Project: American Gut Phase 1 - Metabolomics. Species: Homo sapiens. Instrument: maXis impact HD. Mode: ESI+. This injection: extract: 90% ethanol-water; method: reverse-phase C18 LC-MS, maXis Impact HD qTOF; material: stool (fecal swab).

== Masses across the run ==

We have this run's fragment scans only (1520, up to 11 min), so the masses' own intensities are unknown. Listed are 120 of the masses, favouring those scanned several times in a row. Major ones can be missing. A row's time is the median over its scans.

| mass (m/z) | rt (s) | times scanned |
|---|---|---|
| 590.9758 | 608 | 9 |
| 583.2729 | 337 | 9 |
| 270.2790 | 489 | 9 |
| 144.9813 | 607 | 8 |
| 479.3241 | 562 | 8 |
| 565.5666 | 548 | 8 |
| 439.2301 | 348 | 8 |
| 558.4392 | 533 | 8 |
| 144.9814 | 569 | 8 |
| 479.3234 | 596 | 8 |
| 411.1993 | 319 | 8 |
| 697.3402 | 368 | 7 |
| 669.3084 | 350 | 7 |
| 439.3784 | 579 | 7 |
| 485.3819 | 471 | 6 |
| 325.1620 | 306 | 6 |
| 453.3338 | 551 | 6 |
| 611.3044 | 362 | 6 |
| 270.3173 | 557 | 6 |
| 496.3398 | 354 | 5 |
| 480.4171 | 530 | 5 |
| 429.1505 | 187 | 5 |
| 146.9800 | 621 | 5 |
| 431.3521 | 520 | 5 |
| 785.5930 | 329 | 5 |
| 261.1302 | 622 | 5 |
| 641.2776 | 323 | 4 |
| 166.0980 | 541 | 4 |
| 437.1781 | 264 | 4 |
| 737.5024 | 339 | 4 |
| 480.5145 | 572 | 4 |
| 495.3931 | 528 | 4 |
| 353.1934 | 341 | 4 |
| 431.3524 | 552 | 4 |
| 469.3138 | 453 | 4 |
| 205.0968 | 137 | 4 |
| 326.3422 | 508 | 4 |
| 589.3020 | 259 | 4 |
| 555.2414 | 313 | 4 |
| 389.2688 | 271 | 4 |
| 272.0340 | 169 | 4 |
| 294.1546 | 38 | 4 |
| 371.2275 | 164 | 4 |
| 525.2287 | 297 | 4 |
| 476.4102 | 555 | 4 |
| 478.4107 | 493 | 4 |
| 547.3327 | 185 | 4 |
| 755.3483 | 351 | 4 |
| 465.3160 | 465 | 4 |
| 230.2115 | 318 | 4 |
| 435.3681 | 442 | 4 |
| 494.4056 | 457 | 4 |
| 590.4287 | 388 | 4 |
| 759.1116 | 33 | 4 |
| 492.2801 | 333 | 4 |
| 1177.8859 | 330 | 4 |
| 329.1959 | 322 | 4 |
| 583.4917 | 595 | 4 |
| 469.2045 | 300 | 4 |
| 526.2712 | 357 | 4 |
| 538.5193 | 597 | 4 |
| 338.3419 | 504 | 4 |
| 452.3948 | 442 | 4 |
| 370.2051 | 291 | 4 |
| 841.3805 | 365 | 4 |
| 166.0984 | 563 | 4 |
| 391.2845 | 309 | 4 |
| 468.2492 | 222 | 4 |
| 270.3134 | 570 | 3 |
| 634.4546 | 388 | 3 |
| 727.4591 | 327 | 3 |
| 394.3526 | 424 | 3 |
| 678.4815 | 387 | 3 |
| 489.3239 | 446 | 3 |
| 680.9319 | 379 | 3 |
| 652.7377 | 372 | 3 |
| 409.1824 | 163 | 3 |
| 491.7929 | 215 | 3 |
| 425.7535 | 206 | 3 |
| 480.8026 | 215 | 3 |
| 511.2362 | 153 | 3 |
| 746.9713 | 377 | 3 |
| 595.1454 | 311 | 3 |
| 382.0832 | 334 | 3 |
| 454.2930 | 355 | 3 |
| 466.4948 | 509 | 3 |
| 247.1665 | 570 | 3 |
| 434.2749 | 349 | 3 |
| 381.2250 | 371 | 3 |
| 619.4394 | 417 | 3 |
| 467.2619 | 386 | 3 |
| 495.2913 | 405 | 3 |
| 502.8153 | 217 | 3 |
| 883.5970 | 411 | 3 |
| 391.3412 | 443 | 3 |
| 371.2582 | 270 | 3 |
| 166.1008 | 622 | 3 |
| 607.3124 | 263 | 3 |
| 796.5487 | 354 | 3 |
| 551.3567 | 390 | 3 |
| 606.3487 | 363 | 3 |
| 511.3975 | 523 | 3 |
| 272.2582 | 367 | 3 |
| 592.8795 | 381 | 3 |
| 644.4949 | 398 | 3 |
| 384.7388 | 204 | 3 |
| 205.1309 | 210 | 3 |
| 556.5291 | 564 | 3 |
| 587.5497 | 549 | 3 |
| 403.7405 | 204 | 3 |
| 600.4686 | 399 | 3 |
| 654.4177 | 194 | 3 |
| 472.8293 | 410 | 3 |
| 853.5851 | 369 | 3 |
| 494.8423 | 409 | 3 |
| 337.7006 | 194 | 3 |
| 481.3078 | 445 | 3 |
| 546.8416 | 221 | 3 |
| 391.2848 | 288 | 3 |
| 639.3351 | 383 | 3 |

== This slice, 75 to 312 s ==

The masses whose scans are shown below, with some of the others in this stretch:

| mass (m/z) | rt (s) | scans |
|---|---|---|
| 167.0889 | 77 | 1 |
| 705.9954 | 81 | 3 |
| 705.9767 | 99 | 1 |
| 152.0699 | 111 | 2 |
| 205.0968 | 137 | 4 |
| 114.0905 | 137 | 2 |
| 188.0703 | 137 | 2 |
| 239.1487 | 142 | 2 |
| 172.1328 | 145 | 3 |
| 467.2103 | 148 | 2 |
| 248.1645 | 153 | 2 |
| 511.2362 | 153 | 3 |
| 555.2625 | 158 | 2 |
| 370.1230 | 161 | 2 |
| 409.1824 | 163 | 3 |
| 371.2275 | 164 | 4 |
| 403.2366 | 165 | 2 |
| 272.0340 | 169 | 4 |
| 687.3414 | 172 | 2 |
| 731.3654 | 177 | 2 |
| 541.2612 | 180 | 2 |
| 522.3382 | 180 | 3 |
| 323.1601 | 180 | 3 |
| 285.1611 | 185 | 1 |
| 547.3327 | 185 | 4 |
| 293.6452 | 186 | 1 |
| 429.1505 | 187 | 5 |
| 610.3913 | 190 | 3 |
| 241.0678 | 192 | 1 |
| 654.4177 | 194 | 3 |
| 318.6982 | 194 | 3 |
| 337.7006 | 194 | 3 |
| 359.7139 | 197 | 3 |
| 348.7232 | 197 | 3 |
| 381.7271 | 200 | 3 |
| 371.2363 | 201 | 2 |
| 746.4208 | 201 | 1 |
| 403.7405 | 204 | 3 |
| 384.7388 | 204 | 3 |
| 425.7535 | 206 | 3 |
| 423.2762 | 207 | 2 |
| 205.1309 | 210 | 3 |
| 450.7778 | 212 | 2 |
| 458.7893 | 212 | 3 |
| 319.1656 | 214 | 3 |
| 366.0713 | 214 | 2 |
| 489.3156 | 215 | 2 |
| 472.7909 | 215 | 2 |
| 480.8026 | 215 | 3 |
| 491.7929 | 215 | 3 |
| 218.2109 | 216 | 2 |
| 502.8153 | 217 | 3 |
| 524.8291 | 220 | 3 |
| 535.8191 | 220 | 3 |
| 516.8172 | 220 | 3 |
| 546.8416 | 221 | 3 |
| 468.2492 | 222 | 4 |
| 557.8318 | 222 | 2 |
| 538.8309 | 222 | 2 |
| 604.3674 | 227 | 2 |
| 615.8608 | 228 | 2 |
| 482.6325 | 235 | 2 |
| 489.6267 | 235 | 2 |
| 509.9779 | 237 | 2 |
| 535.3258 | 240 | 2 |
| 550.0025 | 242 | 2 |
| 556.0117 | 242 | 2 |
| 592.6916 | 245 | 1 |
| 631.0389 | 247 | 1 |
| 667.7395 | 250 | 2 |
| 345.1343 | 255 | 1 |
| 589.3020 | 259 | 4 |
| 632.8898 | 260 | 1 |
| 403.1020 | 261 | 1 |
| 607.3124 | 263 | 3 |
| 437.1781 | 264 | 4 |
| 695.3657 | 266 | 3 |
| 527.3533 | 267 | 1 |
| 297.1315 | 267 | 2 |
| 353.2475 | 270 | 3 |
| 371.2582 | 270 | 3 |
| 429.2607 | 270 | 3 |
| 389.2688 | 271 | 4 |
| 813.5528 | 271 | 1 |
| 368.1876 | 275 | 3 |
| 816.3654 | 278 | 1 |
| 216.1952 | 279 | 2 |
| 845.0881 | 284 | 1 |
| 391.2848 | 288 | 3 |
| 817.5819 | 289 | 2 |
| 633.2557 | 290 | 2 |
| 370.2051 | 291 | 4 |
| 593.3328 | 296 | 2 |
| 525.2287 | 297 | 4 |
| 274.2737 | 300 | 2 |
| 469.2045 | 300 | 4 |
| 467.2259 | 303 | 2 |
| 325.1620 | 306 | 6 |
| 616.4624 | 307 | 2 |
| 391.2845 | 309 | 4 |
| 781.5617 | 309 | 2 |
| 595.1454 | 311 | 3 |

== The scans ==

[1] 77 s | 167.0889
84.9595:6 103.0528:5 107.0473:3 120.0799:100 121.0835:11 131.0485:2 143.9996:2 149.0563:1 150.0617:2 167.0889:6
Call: Likely Phenylalanine, NC(Cc1ccccc1)C(=O)O (C9H11NO2, [M+H]+). What was isolated is the M+1 isotope of that ion.

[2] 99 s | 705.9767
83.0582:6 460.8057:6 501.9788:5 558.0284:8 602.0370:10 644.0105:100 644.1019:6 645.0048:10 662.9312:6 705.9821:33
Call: Tentative formulas, best first: C19H22FKNO20S2+, score 0.99. The first would be C19H22FNO20S2 as [M+K]+.

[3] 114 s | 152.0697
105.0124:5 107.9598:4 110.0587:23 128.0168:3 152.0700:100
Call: Ion formula C8H10NO2+; adduct and structure open. This scan alone may not settle the call.

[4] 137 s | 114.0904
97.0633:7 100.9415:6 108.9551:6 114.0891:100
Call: Reads as inorganic or metal-containing ion. This scan alone may not settle the call.

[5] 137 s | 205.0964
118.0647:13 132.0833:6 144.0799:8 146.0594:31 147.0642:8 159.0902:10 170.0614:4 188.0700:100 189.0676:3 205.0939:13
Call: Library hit: Tryptophan; C11H12N2O2; [M+H]+; NC(Cc1c[nH]c2ccccc12)C(=O)O. The isomer O=C(O)CNCc1c[nH]c2ccccc12 fits about as well. Belongs to Organoheterocyclic compounds > Indoles and derivatives.
Assigned peaks:
- 188.0700 C11H10NO2+
- 146.0594 C9H8NO+
- 144.0799 C10H10N+
- 118.0647 C8H8N+

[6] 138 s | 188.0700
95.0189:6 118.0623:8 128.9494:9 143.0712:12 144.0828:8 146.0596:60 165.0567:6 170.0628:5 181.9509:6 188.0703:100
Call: Appears at about the same time as scan 5, and together they fit one molecule, C11H12N2O2, as [M+H]+ there and [M+H-NH3]+ here. So this ion is probably C11H10NO2+.
Assigned peaks:
- 188.0703 C11H10NO2+ (precursor)
- 146.0596 C9H8NO+

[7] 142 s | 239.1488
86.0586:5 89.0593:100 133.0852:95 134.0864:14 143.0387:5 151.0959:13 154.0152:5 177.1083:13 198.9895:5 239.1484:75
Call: Likely pentaethylene glycol, OCCOCCOCCOCCOCCO (C10H22O6, [M+H]+). Class: Organooxygen compounds. This scan alone may not settle the call.
Candidates for C10H22O6 [M+H]+, with the chance of each:
- pentaethylene glycol, OCCOCCOCCOCCOCCO 0.86
- other 0.14
Assigned peaks:
- 239.1484 C10H23O6+ (precursor)
- 151.0959 C6H15O4+ (piece *OCCOCCOCCO)
- 133.0852 C6H13O3+ (piece *CCOCCOCCO)
- 89.0593 C4H9O2+ (piece *CCOCCO)

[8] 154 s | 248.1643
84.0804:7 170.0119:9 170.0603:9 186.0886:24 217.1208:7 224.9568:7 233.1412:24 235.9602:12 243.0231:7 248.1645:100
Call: Ion formula probably C15H22NO2+.

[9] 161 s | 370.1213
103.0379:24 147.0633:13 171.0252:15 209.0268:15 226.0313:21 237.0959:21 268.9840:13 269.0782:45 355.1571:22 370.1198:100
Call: Ion formula C19H20N3O3S+; adduct and structure open. This scan alone may not settle the call.

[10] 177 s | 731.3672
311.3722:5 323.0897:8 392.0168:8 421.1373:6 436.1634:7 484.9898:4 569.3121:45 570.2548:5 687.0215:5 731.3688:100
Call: Likely formula C30H60O18 ([M+Na]+, ion C30H60NaO18+). Class: Organooxygen compounds. Another ion of the same compound would help confirm this.
Assigned peaks:
- 731.3688 C30H60NaO18+ (precursor)
- 569.3121 C24H50NaO13+

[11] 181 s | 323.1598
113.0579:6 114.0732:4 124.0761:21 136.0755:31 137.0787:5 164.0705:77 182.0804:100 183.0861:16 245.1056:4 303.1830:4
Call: Ion formula probably C16H23N2O5+.
Assigned peaks:
- 182.0804 C9H12NO3+
- 164.0705 C9H10NO2+
- 136.0755 C8H10NO+
- 124.0761 C7H10NO+

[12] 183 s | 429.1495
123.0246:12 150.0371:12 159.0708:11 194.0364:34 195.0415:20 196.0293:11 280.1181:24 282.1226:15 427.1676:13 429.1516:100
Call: Ion formula probably C22H26ClN4OS+. This scan alone may not settle the call.

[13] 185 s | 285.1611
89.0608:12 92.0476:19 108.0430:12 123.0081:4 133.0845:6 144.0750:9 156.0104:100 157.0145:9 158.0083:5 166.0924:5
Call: Ion formula probably C17H21N2O2+. This scan alone may not settle the call. Some main peaks are unassigned, so the spectrum may be mixed.

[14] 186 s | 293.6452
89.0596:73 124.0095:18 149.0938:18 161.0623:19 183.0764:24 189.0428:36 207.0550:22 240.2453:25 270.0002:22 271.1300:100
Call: Low-mass fragments fit 89.0596 C4H9O2+. Commonly read as 89.0596 (polyethylene glycol unit), though other structures fit.

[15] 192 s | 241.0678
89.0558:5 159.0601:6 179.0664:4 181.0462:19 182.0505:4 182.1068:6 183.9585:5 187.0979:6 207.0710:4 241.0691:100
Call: Tentatively triacetin, CC(=O)OCC(COC(C)=O)OC(C)=O or a related isomer (C9H14O6, [M+Na]+).

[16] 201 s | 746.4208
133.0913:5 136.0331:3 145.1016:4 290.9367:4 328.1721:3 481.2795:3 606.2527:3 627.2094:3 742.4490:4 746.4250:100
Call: Ion formula probably C32H66NaO17+. What was isolated is the M+1 isotope of that ion.

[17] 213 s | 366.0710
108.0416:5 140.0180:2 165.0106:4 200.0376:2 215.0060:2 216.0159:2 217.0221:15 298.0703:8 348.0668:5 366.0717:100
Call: Unassigned.

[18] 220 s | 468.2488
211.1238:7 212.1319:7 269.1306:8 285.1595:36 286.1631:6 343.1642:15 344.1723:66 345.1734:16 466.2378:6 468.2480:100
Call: Ion formula probably C26H34N3O5+. Possibly formed in the source.
Assigned peaks:
- 468.2480 C26H34N3O5+ (precursor)
- 344.1723 C19H24N2O4+•
- 343.1642 C19H23N2O4+
- 285.1595 C17H21N2O2+

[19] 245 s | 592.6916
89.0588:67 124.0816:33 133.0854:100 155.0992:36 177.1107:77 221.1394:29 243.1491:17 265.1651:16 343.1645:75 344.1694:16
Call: Low-mass fragments fit 89.0588 C4H9O2+. Commonly read as 89.0588 (polyethylene glycol unit), though other structures fit.

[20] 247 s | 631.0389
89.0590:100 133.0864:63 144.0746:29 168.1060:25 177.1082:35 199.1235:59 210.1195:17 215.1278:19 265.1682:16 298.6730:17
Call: Low-mass fragments fit 133.0864 C6H13O3+, 89.0590 C4H9O2+. Commonly read as 133.0864 (polyethylene glycol unit), 89.0590 (polyethylene glycol unit), though other structures fit.

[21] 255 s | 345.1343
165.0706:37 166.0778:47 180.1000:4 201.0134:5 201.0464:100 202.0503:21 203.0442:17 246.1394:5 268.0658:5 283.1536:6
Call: Likely De(carboxymethoxy) cetirizine acetic acid, O=C(O)CN1CCN(C(c2ccccc2)c2ccc(Cl)cc2)CC1 (C19H21ClN2O2, [M+H]+). Class: Benzene and substituted derivatives.
Candidates for C19H21ClN2O2 [M+H]+, with the chance of each:
- De(carboxymethoxy) cetirizine acetic acid, O=C(O)CN1CCN(C(c2ccccc2)c2ccc(Cl)cc2)CC1 0.75
- other 0.25
Assigned peaks:
- 201.0464 C13H10Cl+ (piece *C(c1ccccc1)c1ccc(Cl)cc1)
- 166.0778 C13H10+•

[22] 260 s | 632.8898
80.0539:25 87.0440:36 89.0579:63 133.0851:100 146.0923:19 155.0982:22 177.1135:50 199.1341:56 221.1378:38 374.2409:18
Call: Low-mass fragments fit 87.0440 C4H7O2+.

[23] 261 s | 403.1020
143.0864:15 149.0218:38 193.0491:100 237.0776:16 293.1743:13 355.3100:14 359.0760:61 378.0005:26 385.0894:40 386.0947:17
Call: Likely formula C20H18O9 ([M+H]+, ion C20H19O9+).

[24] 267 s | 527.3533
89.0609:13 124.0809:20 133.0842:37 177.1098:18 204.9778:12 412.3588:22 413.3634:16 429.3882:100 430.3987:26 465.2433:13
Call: Ion formula probably C24H51N2O10+. Another ion of the same compound would help confirm this. Some main peaks are unassigned, so the spectrum may be mixed.

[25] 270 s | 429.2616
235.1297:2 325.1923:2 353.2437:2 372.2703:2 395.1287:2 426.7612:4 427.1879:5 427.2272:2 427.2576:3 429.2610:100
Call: Ion formula probably C24H38NaO5+. This scan alone may not settle the call.

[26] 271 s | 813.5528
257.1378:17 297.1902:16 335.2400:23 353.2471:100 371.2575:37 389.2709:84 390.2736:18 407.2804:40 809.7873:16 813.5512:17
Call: Ion formula probably C48H77O10+.
Assigned peaks:
- 813.5512 C48H77O10+ (precursor)
- 407.2804 C24H39O5+
- 371.2575 C24H35O3+
- 353.2471 C24H33O2+
- 297.1902 C13H29O7+
- 257.1378 C13H21O5+

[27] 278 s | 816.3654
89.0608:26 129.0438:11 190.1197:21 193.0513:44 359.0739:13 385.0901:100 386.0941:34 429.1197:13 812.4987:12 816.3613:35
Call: Low-mass fragments fit 129.0438 C8H5N2+.

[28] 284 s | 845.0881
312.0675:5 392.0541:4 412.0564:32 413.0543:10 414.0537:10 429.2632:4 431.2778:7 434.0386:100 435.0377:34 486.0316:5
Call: Ion formula probably C34H24F6N6NaO8S2+.

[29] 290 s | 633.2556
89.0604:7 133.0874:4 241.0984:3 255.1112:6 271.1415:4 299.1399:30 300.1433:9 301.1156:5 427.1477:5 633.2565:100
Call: Ion formula probably C33H37N4O9+. The call may need more than this one scan.
Assigned peaks:
- 633.2565 C33H37N4O9+ (precursor)
- 427.1477 C22H23N2O7+
- 301.1156 C13H19NO7+•
- 299.1399 C17H19N2O3+
- 271.1415 C13H21NO5+•
- 255.1112 C15H15N2O2+

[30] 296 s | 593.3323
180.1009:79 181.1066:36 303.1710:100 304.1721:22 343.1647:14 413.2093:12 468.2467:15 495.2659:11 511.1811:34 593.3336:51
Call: Likely formula C33H44N4O6 ([M+H]+, ion C33H45N4O6+). Class: Tetrapyrroles and derivatives.
Candidates for C33H44N4O6 [M+H]+, with the chance of each:
- Urobilinogen, CCC1=C(C)C(Cc2[nH]c(Cc3[nH]c(CC4NC(=O)C(C)=C4CC)c(C)c3CCC(=O)O)c(CCC(=O)O)c2C)NC1=O 0.47
- CCC1=C(C)C(Cc2[nH]c(Cc3[nH]c(CC4NC(=O)C(CC)=C4C)c(C)c3CCC(=O)O)c(CCC(=O)O)c2C)NC1=O 0.04
- CCC1=C(C)C(Cc2[nH]c(Cc3[nH]c(C=C4NC(=O)C(C)C4CC)c(C)c3CCC(=O)O)c(CCC(=O)O)c2C)NC1=O 0.03
- other 0.46
Assigned peaks:
- 593.3336 C33H45N4O6+ (precursor)
- 495.2659 C32H35N2O3+
- 468.2467 C26H34N3O5+
- 413.2093 C28H29O3+
- 343.1647 C19H23N2O4+
- 303.1710 C17H23N2O3+
- 180.1009 C10H14NO2+

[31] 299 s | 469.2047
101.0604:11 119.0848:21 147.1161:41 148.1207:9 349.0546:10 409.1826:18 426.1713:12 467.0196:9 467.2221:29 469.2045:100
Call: Ion formula C21H34NaO10+; adduct and structure open. This scan alone may not settle the call.

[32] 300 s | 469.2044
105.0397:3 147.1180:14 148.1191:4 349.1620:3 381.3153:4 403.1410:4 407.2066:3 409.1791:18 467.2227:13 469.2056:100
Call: Ion formula C21H34NaO10+; adduct and structure open. This scan alone may not settle the call.

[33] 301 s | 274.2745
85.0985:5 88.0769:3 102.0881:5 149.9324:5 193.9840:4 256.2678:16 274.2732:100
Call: Ion formula C16H36NO2+; adduct and structure open.

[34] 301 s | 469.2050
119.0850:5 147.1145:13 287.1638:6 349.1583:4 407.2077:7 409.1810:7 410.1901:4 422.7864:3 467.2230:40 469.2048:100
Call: Ion formula C21H34NaO10+; adduct and structure open. This scan alone may not settle the call.

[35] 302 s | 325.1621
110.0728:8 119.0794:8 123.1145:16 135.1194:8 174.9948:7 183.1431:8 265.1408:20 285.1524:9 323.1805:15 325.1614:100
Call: Ion formula probably C15H26NaO6+.

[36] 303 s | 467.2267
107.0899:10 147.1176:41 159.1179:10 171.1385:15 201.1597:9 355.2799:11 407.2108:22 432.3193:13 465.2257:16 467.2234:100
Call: Ion formula probably C22H36NaO9+. This scan alone may not settle the call.

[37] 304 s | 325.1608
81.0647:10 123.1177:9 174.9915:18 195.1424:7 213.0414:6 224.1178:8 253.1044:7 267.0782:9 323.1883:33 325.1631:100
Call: Ion formula probably C15H26NaO6+. This scan alone may not settle the call.

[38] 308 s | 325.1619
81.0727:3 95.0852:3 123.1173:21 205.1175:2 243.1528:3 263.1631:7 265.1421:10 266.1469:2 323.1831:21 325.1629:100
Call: Ion formula probably C15H26NaO6+. This scan alone may not settle the call.

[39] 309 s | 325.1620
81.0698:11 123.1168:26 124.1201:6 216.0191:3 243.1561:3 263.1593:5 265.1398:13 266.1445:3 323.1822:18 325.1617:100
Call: Ion formula probably C15H26NaO6+. This scan alone may not settle the call.
Assigned peaks:
- 325.1617 C15H26NaO6+ (precursor)
- 265.1398 C13H22NaO4+
- 243.1561 C11H24NaO4+
- 123.1168 C9H15+
- 81.0698 C6H9+

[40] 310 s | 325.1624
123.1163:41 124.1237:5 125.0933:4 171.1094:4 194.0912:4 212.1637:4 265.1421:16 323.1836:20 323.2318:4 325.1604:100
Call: Ion formula probably C15H26NaO6+. This scan alone may not settle the call.
Assigned peaks:
- 325.1604 C15H26NaO6+ (precursor)
- 265.1421 C15H21O4+
- 125.0933 C6H14NaO+
- 123.1163 C9H15+

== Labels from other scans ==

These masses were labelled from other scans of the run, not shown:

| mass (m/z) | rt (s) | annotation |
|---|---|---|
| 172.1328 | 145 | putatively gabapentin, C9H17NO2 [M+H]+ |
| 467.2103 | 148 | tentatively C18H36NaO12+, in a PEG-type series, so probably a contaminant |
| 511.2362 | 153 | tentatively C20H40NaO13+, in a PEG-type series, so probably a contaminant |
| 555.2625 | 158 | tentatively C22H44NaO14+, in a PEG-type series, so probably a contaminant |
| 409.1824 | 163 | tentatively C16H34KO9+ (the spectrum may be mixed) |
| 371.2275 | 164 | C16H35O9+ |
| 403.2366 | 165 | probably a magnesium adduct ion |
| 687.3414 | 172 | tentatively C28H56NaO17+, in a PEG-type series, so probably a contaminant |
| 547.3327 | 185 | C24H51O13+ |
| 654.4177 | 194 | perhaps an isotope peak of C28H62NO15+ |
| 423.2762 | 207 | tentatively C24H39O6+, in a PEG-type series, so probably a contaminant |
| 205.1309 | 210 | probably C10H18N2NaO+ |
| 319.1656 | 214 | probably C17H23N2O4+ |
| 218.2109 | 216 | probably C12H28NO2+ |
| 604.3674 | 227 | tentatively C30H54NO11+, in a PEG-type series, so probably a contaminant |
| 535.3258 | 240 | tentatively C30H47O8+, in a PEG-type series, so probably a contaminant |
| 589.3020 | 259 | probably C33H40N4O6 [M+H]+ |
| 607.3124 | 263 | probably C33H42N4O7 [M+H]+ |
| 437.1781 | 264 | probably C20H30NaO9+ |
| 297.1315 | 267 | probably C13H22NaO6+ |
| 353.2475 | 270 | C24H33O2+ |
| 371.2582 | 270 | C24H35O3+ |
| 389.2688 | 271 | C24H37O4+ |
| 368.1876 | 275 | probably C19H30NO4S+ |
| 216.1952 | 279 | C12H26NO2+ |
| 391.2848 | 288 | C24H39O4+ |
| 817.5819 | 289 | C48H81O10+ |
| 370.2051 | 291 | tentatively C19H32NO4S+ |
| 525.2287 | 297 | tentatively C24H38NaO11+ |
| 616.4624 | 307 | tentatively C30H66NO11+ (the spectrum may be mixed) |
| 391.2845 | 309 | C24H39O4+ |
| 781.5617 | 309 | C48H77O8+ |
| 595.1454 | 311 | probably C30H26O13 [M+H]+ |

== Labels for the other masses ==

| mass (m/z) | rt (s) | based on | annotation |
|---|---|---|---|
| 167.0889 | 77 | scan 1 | perhaps an isotope peak of C9H12NO2+ |
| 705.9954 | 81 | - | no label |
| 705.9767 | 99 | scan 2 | no label |
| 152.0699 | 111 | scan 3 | probably C8H10NO2+ |
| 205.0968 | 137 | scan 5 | putatively Tryptophan or an isomer, C11H12N2O2 [M+H]+ |
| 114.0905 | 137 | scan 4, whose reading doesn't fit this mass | no label |
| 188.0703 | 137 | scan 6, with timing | probably [M+H-NH3]+ of the molecule that gives 205.0968 (putatively Tryptophan or an isomer) |
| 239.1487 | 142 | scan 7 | likely pentaethylene glycol, C10H22O6 [M+H]+, usually a lab contaminant |
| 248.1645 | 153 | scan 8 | tentatively C15H22NO2+ |
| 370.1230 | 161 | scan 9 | probably C19H20N3O3S+ |
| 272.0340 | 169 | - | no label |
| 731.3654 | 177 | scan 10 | probably C30H60O18 [M+Na]+, in a PEG-type series, so probably a contaminant |
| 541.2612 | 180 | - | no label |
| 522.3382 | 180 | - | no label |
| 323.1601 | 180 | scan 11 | tentatively C16H23N2O5+ |
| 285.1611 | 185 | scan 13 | tentatively C17H21N2O2+ (the spectrum may be mixed) |
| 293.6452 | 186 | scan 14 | no label |
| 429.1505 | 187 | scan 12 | tentatively C22H26ClN4OS+ |
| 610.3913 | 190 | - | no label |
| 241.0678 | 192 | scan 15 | tentatively triacetin or an isomer, C9H14O6 [M+Na]+ |
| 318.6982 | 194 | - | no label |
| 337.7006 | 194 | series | likely an ethoxylated polymer, one of a series 44.026 Da apart in neutral mass |
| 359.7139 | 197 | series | likely an ethoxylated polymer, one of a series 44.026 Da apart in neutral mass |
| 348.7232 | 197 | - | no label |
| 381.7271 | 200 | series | likely an ethoxylated polymer, one of a series 44.026 Da apart in neutral mass |
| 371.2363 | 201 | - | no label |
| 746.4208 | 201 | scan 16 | perhaps an isotope peak of C32H66NaO17+ |
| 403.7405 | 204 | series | likely an ethoxylated polymer, one of a series 44.026 Da apart in neutral mass |
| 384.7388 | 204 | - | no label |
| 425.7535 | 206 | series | likely an ethoxylated polymer, one of a series 44.026 Da apart in neutral mass |
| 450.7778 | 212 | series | likely an ethoxylated polymer, one of a series 44.026 Da apart in neutral mass |
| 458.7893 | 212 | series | likely an ethoxylated polymer, one of a series 44.026 Da apart in neutral mass |
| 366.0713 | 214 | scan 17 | no label |
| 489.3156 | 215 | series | likely an ethoxylated polymer, one of a series 44.026 Da apart in neutral mass |
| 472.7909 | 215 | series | likely an ethoxylated polymer, one of a series 44.026 Da apart in neutral mass |
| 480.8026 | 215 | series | likely an ethoxylated polymer, one of a series 44.026 Da apart in neutral mass |
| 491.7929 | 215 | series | likely an ethoxylated polymer, one of a series 44.026 Da apart in neutral mass |
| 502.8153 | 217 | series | likely an ethoxylated polymer, one of a series 44.026 Da apart in neutral mass |
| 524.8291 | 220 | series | likely an ethoxylated polymer, one of a series 44.026 Da apart in neutral mass |
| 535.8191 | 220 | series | likely an ethoxylated polymer, one of a series 44.026 Da apart in neutral mass |
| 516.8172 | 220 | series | likely an ethoxylated polymer, one of a series 44.026 Da apart in neutral mass |
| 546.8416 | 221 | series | likely an ethoxylated polymer, one of a series 44.026 Da apart in neutral mass |
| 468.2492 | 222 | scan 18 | tentatively C26H34N3O5+ |
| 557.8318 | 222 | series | likely an ethoxylated polymer, one of a series 44.026 Da apart in neutral mass |
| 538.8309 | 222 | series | likely an ethoxylated polymer, one of a series 44.026 Da apart in neutral mass |
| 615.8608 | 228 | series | likely an ethoxylated polymer, one of a series 44.026 Da apart in neutral mass |
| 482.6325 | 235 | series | likely an ethoxylated polymer, one of a series 44.026 Da apart in neutral mass |
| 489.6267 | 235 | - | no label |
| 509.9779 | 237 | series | likely an ethoxylated polymer, one of a series 44.026 Da apart in neutral mass |
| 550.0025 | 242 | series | likely an ethoxylated polymer, one of a series 44.026 Da apart in neutral mass |
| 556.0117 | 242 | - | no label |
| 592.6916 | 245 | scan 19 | no label |
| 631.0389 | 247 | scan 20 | no label |
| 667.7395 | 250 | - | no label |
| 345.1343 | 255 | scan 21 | likely De(carboxymethoxy) cetirizine acetic acid, C19H21ClN2O2 [M+H]+ |
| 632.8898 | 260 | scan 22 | no label |
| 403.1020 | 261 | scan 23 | probably C20H18O9 [M+H]+ |
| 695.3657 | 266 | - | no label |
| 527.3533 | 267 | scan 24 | tentatively C24H51N2O10+ (the spectrum may be mixed) |
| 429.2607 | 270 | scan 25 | tentatively C24H38NaO5+ |
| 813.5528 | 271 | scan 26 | tentatively C48H77O10+ |
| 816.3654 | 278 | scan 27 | no label |
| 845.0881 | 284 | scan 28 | tentatively C34H24F6N6NaO8S2+ |
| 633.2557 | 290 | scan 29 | tentatively C33H37N4O9+ |
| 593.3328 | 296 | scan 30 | probably C33H44N4O6 [M+H]+ |
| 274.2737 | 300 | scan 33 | probably C16H36NO2+ |
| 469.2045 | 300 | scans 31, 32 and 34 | probably C21H34NaO10+ |
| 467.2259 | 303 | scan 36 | tentatively C22H36NaO9+ |
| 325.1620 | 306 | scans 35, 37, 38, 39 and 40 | tentatively C15H26NaO6+ |

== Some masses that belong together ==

- At 137 s, 2 masses probably come from one molecule, putatively Tryptophan or an isomer (C11H12N2O2): 205.0968 [M+H]+ and 188.0703 [M+H-NH3]+.